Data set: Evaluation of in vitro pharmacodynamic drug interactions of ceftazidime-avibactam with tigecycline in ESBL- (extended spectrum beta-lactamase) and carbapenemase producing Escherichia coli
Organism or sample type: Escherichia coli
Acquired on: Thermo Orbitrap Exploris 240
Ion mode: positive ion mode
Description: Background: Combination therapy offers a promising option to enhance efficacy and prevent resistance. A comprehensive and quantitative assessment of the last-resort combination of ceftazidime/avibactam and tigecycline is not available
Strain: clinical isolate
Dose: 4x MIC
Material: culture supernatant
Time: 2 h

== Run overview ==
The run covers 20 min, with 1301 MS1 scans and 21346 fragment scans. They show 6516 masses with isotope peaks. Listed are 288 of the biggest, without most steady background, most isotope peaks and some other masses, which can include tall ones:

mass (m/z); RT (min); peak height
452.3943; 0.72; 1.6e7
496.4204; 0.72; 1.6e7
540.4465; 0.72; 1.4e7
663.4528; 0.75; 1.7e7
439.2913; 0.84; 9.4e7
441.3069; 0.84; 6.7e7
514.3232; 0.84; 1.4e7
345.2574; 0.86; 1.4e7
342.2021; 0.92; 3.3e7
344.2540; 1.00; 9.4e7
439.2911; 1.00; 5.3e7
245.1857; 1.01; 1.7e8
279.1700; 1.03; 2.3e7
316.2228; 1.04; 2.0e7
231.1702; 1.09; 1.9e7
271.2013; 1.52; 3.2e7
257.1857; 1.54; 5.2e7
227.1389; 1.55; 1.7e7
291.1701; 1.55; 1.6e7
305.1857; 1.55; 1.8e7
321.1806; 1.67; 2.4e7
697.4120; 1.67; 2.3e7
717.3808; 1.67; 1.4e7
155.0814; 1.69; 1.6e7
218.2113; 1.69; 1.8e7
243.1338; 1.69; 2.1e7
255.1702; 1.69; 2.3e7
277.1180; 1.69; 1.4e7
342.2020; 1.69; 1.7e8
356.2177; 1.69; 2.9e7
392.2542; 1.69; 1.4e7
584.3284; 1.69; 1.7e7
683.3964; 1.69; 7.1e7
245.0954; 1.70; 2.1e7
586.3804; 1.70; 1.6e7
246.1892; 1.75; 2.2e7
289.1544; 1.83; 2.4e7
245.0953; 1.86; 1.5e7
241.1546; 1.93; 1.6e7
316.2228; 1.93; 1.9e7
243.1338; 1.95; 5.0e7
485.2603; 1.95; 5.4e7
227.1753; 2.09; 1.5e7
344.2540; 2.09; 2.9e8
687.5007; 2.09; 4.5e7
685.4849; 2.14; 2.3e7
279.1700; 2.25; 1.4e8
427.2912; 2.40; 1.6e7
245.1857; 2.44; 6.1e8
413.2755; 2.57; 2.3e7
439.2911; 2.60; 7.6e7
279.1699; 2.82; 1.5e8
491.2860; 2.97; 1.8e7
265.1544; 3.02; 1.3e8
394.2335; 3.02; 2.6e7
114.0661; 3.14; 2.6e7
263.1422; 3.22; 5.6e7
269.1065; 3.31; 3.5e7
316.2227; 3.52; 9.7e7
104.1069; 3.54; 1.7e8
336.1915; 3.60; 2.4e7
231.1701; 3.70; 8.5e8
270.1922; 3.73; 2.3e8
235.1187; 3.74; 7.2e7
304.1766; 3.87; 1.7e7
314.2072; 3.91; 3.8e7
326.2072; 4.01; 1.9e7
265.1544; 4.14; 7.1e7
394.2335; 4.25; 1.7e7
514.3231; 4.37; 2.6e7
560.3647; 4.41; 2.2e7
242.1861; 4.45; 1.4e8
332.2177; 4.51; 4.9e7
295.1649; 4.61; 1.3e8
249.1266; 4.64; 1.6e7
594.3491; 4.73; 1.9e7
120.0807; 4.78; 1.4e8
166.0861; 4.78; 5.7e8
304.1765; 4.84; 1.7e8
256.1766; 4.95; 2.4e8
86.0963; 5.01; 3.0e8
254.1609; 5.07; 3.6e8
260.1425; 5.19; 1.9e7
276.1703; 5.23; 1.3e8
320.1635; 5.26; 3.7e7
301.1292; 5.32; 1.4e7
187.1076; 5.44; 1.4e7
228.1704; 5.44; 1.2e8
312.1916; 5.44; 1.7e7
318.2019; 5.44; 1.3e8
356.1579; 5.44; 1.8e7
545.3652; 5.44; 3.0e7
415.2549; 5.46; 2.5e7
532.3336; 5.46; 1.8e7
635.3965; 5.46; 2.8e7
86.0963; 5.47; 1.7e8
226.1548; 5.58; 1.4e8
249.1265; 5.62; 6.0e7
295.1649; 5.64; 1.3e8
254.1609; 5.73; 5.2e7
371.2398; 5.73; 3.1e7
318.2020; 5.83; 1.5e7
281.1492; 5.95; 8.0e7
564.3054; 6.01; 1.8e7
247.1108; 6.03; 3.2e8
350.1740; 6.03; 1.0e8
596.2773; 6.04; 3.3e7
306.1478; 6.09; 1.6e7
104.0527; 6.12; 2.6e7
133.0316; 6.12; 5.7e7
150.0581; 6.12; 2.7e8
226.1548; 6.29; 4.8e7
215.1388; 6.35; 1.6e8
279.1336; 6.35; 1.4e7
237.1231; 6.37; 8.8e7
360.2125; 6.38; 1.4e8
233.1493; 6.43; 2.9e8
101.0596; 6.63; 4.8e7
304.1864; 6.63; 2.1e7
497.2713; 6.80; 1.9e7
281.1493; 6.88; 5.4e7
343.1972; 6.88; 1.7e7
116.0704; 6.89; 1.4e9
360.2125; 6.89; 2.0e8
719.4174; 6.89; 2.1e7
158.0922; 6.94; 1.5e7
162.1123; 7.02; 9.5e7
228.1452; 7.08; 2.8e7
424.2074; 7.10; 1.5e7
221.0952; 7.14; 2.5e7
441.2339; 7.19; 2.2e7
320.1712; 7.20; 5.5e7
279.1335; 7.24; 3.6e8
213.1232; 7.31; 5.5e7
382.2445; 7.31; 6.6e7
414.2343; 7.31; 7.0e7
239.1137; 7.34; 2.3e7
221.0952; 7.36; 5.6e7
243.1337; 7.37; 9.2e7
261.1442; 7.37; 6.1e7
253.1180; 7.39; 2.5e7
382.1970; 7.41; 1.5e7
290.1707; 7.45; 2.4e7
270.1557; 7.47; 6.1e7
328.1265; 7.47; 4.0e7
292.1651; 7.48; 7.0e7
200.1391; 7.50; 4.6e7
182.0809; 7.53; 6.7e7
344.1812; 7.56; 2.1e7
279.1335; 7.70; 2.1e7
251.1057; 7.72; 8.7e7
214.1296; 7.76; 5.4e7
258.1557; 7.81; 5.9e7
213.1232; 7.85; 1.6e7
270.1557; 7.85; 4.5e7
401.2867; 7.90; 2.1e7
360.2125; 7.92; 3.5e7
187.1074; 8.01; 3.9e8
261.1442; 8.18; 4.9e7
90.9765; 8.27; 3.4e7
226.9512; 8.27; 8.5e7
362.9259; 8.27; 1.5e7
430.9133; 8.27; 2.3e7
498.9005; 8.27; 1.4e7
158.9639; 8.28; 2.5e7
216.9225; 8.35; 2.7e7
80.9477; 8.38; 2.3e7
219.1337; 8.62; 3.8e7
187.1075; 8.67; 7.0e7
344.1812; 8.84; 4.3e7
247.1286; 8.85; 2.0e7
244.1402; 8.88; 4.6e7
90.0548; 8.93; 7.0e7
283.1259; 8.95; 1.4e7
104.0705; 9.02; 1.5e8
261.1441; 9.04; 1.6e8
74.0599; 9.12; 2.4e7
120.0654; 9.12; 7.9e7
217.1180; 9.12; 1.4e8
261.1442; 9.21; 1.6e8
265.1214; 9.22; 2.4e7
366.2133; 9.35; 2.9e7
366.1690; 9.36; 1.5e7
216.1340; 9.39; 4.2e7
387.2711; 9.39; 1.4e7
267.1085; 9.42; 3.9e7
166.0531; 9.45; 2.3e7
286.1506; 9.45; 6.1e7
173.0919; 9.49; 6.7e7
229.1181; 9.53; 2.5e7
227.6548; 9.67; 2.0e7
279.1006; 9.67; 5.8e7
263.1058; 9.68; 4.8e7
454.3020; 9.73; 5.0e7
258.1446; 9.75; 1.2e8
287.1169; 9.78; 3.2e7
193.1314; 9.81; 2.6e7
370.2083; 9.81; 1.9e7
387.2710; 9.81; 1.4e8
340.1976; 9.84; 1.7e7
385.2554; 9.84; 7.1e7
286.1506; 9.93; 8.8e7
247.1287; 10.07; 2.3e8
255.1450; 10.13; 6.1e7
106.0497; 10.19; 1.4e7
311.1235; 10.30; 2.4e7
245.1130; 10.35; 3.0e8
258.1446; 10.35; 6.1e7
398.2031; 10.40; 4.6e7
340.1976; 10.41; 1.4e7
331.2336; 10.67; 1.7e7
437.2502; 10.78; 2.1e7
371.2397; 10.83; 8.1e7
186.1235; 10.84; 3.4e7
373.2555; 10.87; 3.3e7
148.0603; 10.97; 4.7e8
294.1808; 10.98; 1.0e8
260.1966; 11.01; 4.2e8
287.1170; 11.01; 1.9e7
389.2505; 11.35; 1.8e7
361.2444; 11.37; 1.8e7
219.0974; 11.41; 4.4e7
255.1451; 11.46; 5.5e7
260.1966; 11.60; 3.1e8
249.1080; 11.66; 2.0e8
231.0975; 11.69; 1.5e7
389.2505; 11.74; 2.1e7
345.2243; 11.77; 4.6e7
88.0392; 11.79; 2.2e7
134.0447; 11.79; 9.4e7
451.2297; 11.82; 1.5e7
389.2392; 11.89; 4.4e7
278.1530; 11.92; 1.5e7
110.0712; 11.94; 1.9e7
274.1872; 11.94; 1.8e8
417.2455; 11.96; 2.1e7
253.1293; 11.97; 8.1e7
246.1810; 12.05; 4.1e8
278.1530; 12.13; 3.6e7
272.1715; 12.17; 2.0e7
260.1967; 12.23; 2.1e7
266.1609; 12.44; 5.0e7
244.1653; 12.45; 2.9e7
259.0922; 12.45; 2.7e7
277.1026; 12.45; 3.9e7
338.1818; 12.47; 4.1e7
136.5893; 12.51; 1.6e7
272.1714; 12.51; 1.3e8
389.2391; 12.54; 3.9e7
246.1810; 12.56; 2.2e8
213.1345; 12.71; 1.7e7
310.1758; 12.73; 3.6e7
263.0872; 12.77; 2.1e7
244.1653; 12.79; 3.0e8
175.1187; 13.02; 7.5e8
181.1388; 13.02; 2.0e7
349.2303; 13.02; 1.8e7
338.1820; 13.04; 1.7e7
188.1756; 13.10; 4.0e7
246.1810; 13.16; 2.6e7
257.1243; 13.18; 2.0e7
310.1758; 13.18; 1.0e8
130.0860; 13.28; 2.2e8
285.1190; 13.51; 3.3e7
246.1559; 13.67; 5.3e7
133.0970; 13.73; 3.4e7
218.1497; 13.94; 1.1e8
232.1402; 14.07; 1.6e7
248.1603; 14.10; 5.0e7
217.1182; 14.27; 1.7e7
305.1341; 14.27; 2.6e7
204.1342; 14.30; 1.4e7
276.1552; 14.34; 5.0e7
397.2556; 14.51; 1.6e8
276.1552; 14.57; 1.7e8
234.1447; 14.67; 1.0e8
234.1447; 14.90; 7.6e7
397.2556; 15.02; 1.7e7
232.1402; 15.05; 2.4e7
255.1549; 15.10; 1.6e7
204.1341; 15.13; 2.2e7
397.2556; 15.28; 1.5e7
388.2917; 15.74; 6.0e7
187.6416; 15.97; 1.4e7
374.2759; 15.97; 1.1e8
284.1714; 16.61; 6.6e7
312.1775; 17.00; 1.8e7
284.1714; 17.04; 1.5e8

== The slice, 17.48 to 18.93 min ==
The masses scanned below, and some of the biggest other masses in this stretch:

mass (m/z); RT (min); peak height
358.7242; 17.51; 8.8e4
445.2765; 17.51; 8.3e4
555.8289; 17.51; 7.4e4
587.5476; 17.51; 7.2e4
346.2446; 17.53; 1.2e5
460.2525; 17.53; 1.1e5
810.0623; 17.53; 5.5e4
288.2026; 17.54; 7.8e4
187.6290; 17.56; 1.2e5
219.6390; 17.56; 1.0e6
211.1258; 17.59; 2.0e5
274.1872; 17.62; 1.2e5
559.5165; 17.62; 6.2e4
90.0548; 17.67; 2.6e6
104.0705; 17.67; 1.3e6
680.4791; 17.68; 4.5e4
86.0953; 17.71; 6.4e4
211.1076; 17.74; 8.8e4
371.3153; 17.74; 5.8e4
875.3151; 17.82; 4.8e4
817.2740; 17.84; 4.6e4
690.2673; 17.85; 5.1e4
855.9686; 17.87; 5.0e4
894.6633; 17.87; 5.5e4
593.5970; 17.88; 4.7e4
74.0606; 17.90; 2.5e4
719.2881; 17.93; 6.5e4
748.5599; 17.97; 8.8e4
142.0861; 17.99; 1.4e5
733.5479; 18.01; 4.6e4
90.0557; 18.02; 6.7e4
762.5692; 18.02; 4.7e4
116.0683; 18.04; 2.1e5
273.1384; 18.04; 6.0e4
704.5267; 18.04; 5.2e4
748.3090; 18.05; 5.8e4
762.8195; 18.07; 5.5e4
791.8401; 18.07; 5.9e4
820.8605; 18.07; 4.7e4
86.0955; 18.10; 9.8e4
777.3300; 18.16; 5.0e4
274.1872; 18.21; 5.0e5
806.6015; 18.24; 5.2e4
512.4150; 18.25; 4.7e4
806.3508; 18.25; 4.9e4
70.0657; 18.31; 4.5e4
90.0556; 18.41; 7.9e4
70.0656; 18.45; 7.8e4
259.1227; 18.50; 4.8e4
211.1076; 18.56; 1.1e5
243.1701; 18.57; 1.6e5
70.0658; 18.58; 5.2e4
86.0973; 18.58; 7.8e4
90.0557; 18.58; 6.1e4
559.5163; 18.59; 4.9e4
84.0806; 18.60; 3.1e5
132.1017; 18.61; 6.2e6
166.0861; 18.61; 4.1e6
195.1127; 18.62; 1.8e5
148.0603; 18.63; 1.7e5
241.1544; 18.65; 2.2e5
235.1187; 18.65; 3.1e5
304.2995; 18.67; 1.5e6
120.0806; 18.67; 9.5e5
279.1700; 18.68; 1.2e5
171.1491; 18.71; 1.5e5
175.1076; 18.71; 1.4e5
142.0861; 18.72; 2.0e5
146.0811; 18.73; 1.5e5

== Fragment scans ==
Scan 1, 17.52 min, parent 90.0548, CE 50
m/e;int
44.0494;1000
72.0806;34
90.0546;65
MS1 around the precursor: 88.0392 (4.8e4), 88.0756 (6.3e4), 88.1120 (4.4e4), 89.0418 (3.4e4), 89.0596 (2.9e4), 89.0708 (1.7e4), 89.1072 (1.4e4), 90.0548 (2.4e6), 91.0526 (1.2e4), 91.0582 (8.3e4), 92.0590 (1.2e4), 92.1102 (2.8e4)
[M+H]+ of C3H7NO2; best candidate, uncertain: Alanine, CC(N)C(=O)O. Confidence 0.51. Class: Carboxylic acids and derivatives.
Ranked candidates for C3H7NO2 [M+H]+: Alanine, CC(N)C(=O)O: 0.51 | Sarcosine, CNCC(=O)O: 0.13 | not listed: 0.36
Peak assignments: 44.0494 C2H6N+ | 90.0546 precursor

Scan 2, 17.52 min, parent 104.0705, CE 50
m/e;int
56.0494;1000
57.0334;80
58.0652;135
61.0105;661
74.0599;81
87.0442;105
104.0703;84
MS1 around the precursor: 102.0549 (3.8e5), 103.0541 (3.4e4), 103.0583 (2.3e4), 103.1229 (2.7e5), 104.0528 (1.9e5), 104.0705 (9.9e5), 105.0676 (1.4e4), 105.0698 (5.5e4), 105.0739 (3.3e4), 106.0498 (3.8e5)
Ion C4H10NO2+, likely [M+H]+ of C4H9NO2; structure open. Confidence 0.86.
Ranked candidates for C4H9NO2 [M+H]+: (3-aminooxetan-3-yl)methanol, NC1(CO)COC1: 0.11 | not listed: 0.89
Peak assignments: 56.0494 C3H6N+ | 57.0334 C3H5O+ | 58.0652 C3H8N+ | 74.0599 C3H8NO+ | 87.0442 C4H7O2+ | 104.0703 precursor

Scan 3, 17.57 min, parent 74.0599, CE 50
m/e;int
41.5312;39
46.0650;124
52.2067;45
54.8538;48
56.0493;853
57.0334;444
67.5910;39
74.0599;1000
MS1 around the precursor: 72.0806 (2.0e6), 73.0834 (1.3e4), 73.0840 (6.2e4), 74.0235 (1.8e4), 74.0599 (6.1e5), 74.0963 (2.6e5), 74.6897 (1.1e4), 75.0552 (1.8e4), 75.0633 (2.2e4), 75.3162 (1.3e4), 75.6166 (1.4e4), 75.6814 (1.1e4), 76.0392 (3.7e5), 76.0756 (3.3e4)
The ion is C3H8NO+. Possibly formed in the source. Confidence 1.00.
Peak assignments: 46.0650 C2H8N+ | 56.0493 C3H6N+ | 57.0334 C3H5O+ | 74.0599 precursor

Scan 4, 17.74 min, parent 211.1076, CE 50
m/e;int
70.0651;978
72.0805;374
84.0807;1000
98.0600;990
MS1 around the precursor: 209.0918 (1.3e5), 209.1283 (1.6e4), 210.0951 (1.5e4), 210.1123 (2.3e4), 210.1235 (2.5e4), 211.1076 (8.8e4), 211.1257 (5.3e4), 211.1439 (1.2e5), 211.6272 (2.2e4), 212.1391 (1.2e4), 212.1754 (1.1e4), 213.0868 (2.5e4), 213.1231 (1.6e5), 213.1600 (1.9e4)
The ion is C10H15N2O3+. Confidence 0.99.
Peak assignments: 70.0651 C4H8N+ | 72.0805 C4H10N+ | 84.0807 C5H10N+ | 98.0600 C5H8NO+

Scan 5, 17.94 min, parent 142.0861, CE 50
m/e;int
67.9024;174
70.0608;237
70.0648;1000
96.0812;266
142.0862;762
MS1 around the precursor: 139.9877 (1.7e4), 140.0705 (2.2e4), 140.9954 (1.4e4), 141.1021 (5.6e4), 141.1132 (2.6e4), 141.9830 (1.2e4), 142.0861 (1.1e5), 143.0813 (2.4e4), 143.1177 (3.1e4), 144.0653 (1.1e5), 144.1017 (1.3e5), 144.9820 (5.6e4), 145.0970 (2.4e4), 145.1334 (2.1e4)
The ion is C7H12NO2+. Confidence 1.00.
Peak assignments: 70.0648 C4H8N+ | 96.0812 C6H10N+ | 142.0862 precursor

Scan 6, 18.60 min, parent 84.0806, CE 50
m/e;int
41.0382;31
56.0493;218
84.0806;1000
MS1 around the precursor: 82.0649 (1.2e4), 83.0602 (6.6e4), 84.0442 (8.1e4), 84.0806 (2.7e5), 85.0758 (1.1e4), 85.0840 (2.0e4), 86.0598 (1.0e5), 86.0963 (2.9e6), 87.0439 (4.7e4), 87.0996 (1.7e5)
The ion is C5H10N+. Confidence 0.99.
Ranked candidates for C5H9N [M+H]+: 1-Piperideine, C1=NCCCC1: 0.05 | Pentanenitrile, CCCCC#N: 0.05 | not listed: 0.90
Peak assignments: 41.0382 C3H5+ | 56.0493 C3H6N+ | 84.0806 precursor

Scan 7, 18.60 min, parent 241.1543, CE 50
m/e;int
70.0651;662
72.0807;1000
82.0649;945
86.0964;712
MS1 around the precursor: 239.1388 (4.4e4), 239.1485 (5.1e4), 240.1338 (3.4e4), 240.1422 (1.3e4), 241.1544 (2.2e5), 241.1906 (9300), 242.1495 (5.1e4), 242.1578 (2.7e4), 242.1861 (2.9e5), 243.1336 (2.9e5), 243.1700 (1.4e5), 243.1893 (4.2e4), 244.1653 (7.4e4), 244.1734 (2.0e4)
The ion is C12H21N2O3+. Confidence 1.00. Class: Carboxylic acids and derivatives.
Peak assignments: 70.0651 C4H8N+ | 72.0807 C4H10N+ | 82.0649 C5H8N+ | 86.0964 C5H12N+

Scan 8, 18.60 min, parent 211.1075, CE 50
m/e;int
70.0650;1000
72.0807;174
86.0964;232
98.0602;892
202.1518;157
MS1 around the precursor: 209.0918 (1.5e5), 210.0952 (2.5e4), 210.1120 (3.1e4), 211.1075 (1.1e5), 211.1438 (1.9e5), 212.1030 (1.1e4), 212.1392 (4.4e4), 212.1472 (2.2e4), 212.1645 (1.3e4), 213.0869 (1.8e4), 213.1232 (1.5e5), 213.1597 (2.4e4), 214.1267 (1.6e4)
The ion is C10H15N2O3+. Confidence 0.99.
Peak assignments: 70.0650 C4H8N+ | 72.0807 C4H10N+ | 86.0964 C5H12N+ | 98.0602 C5H8NO+

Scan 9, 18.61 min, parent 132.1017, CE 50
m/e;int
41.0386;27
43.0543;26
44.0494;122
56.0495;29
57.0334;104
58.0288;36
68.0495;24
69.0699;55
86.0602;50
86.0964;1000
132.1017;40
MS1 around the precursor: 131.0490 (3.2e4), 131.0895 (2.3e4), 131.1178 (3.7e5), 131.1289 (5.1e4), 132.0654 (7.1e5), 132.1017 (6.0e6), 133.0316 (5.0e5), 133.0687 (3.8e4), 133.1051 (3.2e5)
Formula C6H13NO2, ion [M+H]+. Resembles Leucine (CC(C)CC(N)C(=O)O) but not peak for peak; possibly an isomer. Ambiguous: Norleucine (CCCCC(N)C(=O)O) fits too. Compound class: Organic acids and derivatives / Carboxylic acids and derivatives.
Peak assignments: 41.0386 C3H5+ | 43.0543 C3H7+ | 44.0494 C2H6N+ | 69.0699 C5H9+ | 86.0964 C5H12N+ | 132.1017 precursor

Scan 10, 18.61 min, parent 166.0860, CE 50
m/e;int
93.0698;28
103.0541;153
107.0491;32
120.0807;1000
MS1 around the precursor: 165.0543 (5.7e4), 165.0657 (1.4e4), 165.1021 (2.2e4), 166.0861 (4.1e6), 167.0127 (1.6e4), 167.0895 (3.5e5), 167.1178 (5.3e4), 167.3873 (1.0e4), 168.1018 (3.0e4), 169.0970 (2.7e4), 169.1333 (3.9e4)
[M+H]+, C9H11NO2, c1ccccc1CC(N)C(=O)O, Phenylalanine [level 2]. (Carboxylic acids and derivatives).
Peak assignments: 93.0698 C7H9+ | 103.0541 C8H7+ | 107.0491 C7H7O+ | 120.0807 C8H10N+

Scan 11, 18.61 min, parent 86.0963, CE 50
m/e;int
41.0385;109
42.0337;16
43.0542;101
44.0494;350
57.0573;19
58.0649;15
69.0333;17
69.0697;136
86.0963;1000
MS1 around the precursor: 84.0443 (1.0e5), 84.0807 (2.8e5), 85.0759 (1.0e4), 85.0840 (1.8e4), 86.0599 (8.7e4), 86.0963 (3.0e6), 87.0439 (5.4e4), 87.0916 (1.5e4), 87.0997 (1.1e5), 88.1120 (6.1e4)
The ion is C5H12N+. Possibly formed in the source. Confidence 1.00.
Peak assignments: 41.0385 C3H5+ | 42.0337 C2H4N+ | 43.0542 C3H7+ | 44.0494 C2H6N+ | 58.0649 C3H8N+ | 69.0697 C5H9+ | 86.0963 precursor

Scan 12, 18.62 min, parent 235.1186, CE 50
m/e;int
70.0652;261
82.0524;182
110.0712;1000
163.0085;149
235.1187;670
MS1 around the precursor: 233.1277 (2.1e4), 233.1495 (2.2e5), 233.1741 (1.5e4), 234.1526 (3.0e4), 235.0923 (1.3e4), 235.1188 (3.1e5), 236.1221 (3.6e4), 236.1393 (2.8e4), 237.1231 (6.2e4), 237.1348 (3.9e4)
Cyclo(his-pro), O=C1C(Cc2cnc[nH]2)N=C(O)C2CCCN12; C11H14N4O2, [M+H]+. No standard was run. Confidence 0.96. Class: Carboxylic acids and derivatives.
Ranked candidates for C11H14N4O2 [M+H]+: Cyclo(his-pro), O=C1C(Cc2cnc[nH]2)N=C(O)C2CCCN12: 0.96 | not listed: 0.04
Peak assignments: 70.0652 C4H8N+ pyrrolinium (proline/pyrrolidine immonium) | 110.0712 C5H8N3+ histidine immonium | 235.1187 precursor

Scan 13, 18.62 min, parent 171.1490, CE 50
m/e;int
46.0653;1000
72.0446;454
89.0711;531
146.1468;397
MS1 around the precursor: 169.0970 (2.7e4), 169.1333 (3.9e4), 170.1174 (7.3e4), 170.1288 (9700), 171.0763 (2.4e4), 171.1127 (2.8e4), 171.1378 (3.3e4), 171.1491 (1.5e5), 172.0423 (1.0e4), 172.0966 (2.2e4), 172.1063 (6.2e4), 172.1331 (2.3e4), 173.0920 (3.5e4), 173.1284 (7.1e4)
Ion C9H19N2O+, likely [M+H]+ of C9H18N2O; structure open. Confidence 0.91. Class: Organic carbonic acids and derivatives.
Ranked candidates for C9H18N2O [M+H]+: 1-Cyclohexyl-3-ethylurea, CCNC(=O)NC1CCCCC1: 0.11 | 3-Cyclohexyl-1,1-dimethylurea, CN(C)C(=O)NC1CCCCC1: 0.06 | not listed: 0.83
Peak assignments: 46.0653 C2H8N+ | 72.0446 C3H6NO+ | 89.0711 C3H9N2O+

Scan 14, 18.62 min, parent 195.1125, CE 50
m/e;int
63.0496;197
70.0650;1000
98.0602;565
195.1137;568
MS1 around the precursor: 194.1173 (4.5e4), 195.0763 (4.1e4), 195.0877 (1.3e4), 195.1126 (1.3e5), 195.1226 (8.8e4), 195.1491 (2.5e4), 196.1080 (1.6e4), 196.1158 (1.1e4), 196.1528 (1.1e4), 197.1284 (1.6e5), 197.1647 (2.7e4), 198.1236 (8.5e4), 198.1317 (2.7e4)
The ion is C10H15N2O2+. Confidence 0.99.
Peak assignments: 70.0650 C4H8N+ | 98.0602 C5H8NO+ | 195.1137 precursor

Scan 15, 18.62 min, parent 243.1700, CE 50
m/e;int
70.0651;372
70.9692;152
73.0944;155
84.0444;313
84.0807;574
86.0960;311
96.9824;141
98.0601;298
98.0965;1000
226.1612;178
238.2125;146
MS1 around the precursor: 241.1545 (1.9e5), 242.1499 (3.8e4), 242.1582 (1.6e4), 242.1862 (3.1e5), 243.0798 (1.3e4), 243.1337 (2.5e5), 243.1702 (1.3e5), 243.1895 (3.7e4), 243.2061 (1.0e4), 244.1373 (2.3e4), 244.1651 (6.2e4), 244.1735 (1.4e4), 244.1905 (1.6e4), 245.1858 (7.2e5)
The ion is C12H23N2O3+. Confidence 0.96.
Peak assignments: 70.0651 C4H8N+ | 84.0444 C4H6NO+ | 84.0807 C5H10N+ | 86.0960 C5H12N+ | 98.0601 C5H8NO+ | 98.0965 C6H12N+

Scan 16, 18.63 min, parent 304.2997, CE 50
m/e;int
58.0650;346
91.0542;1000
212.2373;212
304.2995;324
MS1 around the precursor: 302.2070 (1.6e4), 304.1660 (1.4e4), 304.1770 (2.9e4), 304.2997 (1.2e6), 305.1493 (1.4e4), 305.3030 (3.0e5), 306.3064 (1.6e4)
The ion is C21H38N+. Confidence 1.00. Class: Benzene and substituted derivatives.
Peak assignments: 58.0650 C3H8N+ | 91.0542 C7H7+ | 212.2373 C14H30N+ | 304.2995 precursor

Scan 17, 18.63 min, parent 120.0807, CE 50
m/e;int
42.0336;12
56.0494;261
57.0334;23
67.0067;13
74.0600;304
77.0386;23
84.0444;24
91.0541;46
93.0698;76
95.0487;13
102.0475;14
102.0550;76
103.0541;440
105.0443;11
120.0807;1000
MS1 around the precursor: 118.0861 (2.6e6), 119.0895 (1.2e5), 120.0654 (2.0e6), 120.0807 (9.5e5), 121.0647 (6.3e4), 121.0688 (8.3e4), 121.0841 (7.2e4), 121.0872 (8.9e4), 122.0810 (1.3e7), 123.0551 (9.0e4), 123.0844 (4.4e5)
The ion is C8H10N+. Possibly formed in the source. Confidence 1.00.
Peak assignments: 56.0494 C3H6N+ | 77.0386 C6H5+ | 91.0541 C7H7+ | 93.0698 C7H9+ | 103.0541 C8H7+ | 120.0807 precursor

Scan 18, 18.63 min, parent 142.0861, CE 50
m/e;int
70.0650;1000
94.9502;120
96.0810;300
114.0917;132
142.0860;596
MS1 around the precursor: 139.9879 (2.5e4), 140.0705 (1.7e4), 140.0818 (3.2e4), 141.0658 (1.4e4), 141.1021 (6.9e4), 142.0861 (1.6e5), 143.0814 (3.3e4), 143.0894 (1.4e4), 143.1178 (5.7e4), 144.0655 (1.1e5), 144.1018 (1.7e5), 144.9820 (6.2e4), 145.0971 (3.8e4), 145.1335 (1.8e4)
The ion is C7H12NO2+. Confidence 1.00.
Ranked candidates for C7H11NO2 [M+H]+: CC1OC(=O)C2CCCN12: 0.18 | not listed: 0.82
Peak assignments: 70.0650 C4H8N+ | 96.0810 C6H10N+ | 114.0917 C6H12NO+ | 142.0860 precursor

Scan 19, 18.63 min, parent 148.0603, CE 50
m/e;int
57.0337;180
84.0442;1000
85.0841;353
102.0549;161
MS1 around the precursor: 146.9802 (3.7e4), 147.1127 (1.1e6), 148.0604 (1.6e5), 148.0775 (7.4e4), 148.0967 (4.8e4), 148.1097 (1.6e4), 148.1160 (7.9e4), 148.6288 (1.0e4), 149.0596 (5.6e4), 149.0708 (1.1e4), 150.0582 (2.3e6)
Ion C5H10NO4+, likely [M+H]+ of C5H9NO4; structure open. Confidence 0.91.
Ranked candidates for C5H9NO4 [M+H]+: glutamic acid, NC(CCC(=O)O)C(=O)O: 0.48 | 4-Hydroxyglutamate semialdehyde, NC(CC(O)C=O)C(=O)O: 0.04 | not listed: 0.48
Peak assignments: 57.0337 C3H5O+ | 84.0442 C4H6NO+ | 102.0549 C4H8NO2+

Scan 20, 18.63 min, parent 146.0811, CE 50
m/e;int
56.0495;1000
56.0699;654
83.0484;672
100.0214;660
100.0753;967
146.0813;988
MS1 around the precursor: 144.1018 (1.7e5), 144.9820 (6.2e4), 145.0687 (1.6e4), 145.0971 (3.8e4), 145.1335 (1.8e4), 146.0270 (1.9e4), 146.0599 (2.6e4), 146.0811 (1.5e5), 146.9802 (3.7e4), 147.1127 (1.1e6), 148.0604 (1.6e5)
Ion C6H12NO3+, likely [M+H]+ of C6H11NO3; structure open. Confidence 0.91. Class: Carboxylic acids and derivatives.
Ranked candidates for C6H11NO3 [M+H]+: 2-amino-6-hydroxyhex-3-enoic acid, NC(C=CCCO)C(=O)O: 0.26 | Allysine, NC(CCCC=O)C(=O)O: 0.06 | N-(2-Carboxymethyl)-morpholine, O=C(O)CN1CCOCC1: 0.05 | not listed: 0.63
Peak assignments: 56.0495 C3H6N+ | 83.0484 C5H7O+ | 100.0753 C5H10NO+ | 146.0813 precursor

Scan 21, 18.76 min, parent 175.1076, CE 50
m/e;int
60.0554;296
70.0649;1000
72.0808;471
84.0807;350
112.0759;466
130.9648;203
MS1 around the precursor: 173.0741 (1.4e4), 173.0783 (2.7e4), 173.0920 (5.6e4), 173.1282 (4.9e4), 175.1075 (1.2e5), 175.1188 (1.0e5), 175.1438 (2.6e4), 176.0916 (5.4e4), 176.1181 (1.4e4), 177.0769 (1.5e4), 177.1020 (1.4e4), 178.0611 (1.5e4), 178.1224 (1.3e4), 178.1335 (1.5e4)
The ion is C7H15N2O3+. Confidence 0.99. Class: Carboxylic acids and derivatives.
Ranked candidates for C7H14N2O3 [M+H]+: N-epsilon-Formyl-L-lysine, NC(CCCCNC=O)C(=O)O: 0.19 | not listed: 0.81
Peak assignments: 70.0649 C4H8N+ | 72.0808 C4H10N+ | 84.0807 C5H10N+ | 112.0759 C6H10NO+

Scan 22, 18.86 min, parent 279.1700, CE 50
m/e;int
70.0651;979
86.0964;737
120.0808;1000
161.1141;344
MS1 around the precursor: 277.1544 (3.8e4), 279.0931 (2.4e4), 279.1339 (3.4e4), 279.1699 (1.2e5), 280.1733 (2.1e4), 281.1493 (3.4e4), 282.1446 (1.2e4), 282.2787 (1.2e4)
Ion C15H23N2O3+, likely [M+H]+ of C15H22N2O3; structure open. Confidence 0.98.
Ranked candidates for C15H22N2O3 [M+H]+: H-Leu-Phe-OH, CC(C)CC(N)C(=O)NC(Cc1ccccc1)C(=O)O: 0.04 | H-Ile-Phe, CCC(C)C(N)C(=O)NC(Cc1ccccc1)C(=O)O: 0.04 | Phenylalanylisoleucine, CCC(C)C(NC(=O)C(N)Cc1ccccc1)C(=O)O: 0.04 | H-Phe-Leu-OH, CC(C)CC(NC(=O)C(N)Cc1ccccc1)C(=O)O: 0.04 | not listed: 0.84
Peak assignments: 70.0651 C4H8N+ | 86.0964 C5H12N+ | 120.0808 C8H10N+

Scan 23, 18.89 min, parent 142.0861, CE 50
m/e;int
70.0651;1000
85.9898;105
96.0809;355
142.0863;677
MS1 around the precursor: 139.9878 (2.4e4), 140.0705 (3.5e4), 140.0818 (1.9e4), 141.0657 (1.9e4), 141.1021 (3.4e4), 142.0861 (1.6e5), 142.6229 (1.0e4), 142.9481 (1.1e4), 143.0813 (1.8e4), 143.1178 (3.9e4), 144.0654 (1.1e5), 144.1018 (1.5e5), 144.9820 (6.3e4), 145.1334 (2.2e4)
Ion C7H12NO2+, likely [M+H]+ of C7H11NO2; structure open. Confidence 0.80.
Peak assignments: 70.0651 C4H8N+ | 96.0809 C6H10N+ | 142.0863 precursor

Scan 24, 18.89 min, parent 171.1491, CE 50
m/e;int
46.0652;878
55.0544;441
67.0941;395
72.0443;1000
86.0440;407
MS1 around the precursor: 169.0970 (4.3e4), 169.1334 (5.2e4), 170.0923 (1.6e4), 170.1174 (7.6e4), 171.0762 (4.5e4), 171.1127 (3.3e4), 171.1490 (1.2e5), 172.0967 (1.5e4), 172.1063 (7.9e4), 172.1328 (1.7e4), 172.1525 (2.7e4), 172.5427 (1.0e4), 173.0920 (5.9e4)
Ion C9H19N2O+, likely [M+H]+ of C9H18N2O; structure open. Confidence 0.80. Class: Organic carbonic acids and derivatives.
Ranked candidates for C9H18N2O [M+H]+: 3-Cyclohexyl-1,1-dimethylurea, CN(C)C(=O)NC1CCCCC1: 0.07 | 1-Cyclohexyl-3-ethylurea, CCNC(=O)NC1CCCCC1: 0.03 | not listed: 0.90
Peak assignments: 46.0652 C2H8N+ | 55.0544 C4H7+ | 72.0443 C3H6NO+

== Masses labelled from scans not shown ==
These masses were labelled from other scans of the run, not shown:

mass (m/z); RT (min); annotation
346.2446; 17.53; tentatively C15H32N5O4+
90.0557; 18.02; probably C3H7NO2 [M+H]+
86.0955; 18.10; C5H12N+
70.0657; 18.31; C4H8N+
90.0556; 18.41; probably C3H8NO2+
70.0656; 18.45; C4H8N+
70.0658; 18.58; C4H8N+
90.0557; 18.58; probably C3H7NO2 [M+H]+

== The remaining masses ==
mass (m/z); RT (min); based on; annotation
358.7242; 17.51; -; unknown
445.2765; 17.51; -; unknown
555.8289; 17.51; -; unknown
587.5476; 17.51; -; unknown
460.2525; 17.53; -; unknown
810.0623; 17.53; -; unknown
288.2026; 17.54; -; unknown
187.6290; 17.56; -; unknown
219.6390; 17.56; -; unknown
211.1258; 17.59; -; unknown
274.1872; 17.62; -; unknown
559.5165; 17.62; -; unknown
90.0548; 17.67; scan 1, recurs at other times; tentatively Alanine, C3H7NO2 [M+H]+ (perhaps background, or a peak's tail)
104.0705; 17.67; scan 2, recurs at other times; probably C4H9NO2 [M+H]+ (perhaps background, or a peak's tail)
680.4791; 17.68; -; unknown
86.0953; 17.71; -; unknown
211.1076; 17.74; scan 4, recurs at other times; C10H15N2O3+ (perhaps background, or a peak's tail)
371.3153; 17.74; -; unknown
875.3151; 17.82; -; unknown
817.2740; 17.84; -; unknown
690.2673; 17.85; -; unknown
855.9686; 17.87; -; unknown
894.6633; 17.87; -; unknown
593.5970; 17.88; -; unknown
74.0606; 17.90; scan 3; C3H8NO+
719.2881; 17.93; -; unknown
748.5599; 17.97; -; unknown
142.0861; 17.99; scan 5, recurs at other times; C7H12NO2+ (perhaps background, or a peak's tail)
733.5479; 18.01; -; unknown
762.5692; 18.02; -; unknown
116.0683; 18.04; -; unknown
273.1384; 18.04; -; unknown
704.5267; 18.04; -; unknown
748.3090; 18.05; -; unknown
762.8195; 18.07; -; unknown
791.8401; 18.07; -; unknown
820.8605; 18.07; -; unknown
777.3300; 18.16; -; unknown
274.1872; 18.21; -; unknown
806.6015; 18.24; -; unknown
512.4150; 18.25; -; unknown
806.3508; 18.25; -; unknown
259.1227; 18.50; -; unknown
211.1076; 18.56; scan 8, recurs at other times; C10H15N2O3+ (perhaps background, or a peak's tail)
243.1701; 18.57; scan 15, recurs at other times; C12H23N2O3+ (perhaps background, or a peak's tail)
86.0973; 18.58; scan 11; C5H12N+
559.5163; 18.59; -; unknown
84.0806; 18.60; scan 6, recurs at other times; C5H10N+ (perhaps background, or a peak's tail)
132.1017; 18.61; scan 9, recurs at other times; tentatively Leucine or an isomer, C6H13NO2 [M+H]+ (perhaps background, or a peak's tail)
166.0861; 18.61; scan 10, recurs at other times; putatively Phenylalanine, C9H11NO2 [M+H]+ (perhaps background, or a peak's tail)
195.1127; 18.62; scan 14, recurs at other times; C10H15N2O2+ (perhaps background, or a peak's tail)
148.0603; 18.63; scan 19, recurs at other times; probably C5H9NO4 [M+H]+ (perhaps background, or a peak's tail)
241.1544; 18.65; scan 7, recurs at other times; C12H21N2O3+ (perhaps background, or a peak's tail)
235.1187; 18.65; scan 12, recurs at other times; Cyclo(his-pro), C11H14N4O2 [M+H]+ (perhaps background, or a peak's tail)
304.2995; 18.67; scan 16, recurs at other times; C21H38N+ (perhaps background, or a peak's tail)
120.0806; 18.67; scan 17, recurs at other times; C8H10N+ (perhaps background, or a peak's tail)
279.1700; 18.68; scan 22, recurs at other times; probably C15H22N2O3 [M+H]+ (perhaps background, or a peak's tail)
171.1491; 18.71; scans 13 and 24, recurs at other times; probably C9H18N2O [M+H]+ (perhaps background, or a peak's tail)
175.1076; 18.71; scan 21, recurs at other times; C7H15N2O3+ (perhaps background, or a peak's tail)
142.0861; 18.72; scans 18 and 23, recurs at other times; probably C7H11NO2 [M+H]+ (perhaps background, or a peak's tail)
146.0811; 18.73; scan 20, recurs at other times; probably C6H11NO3 [M+H]+ (perhaps background, or a peak's tail)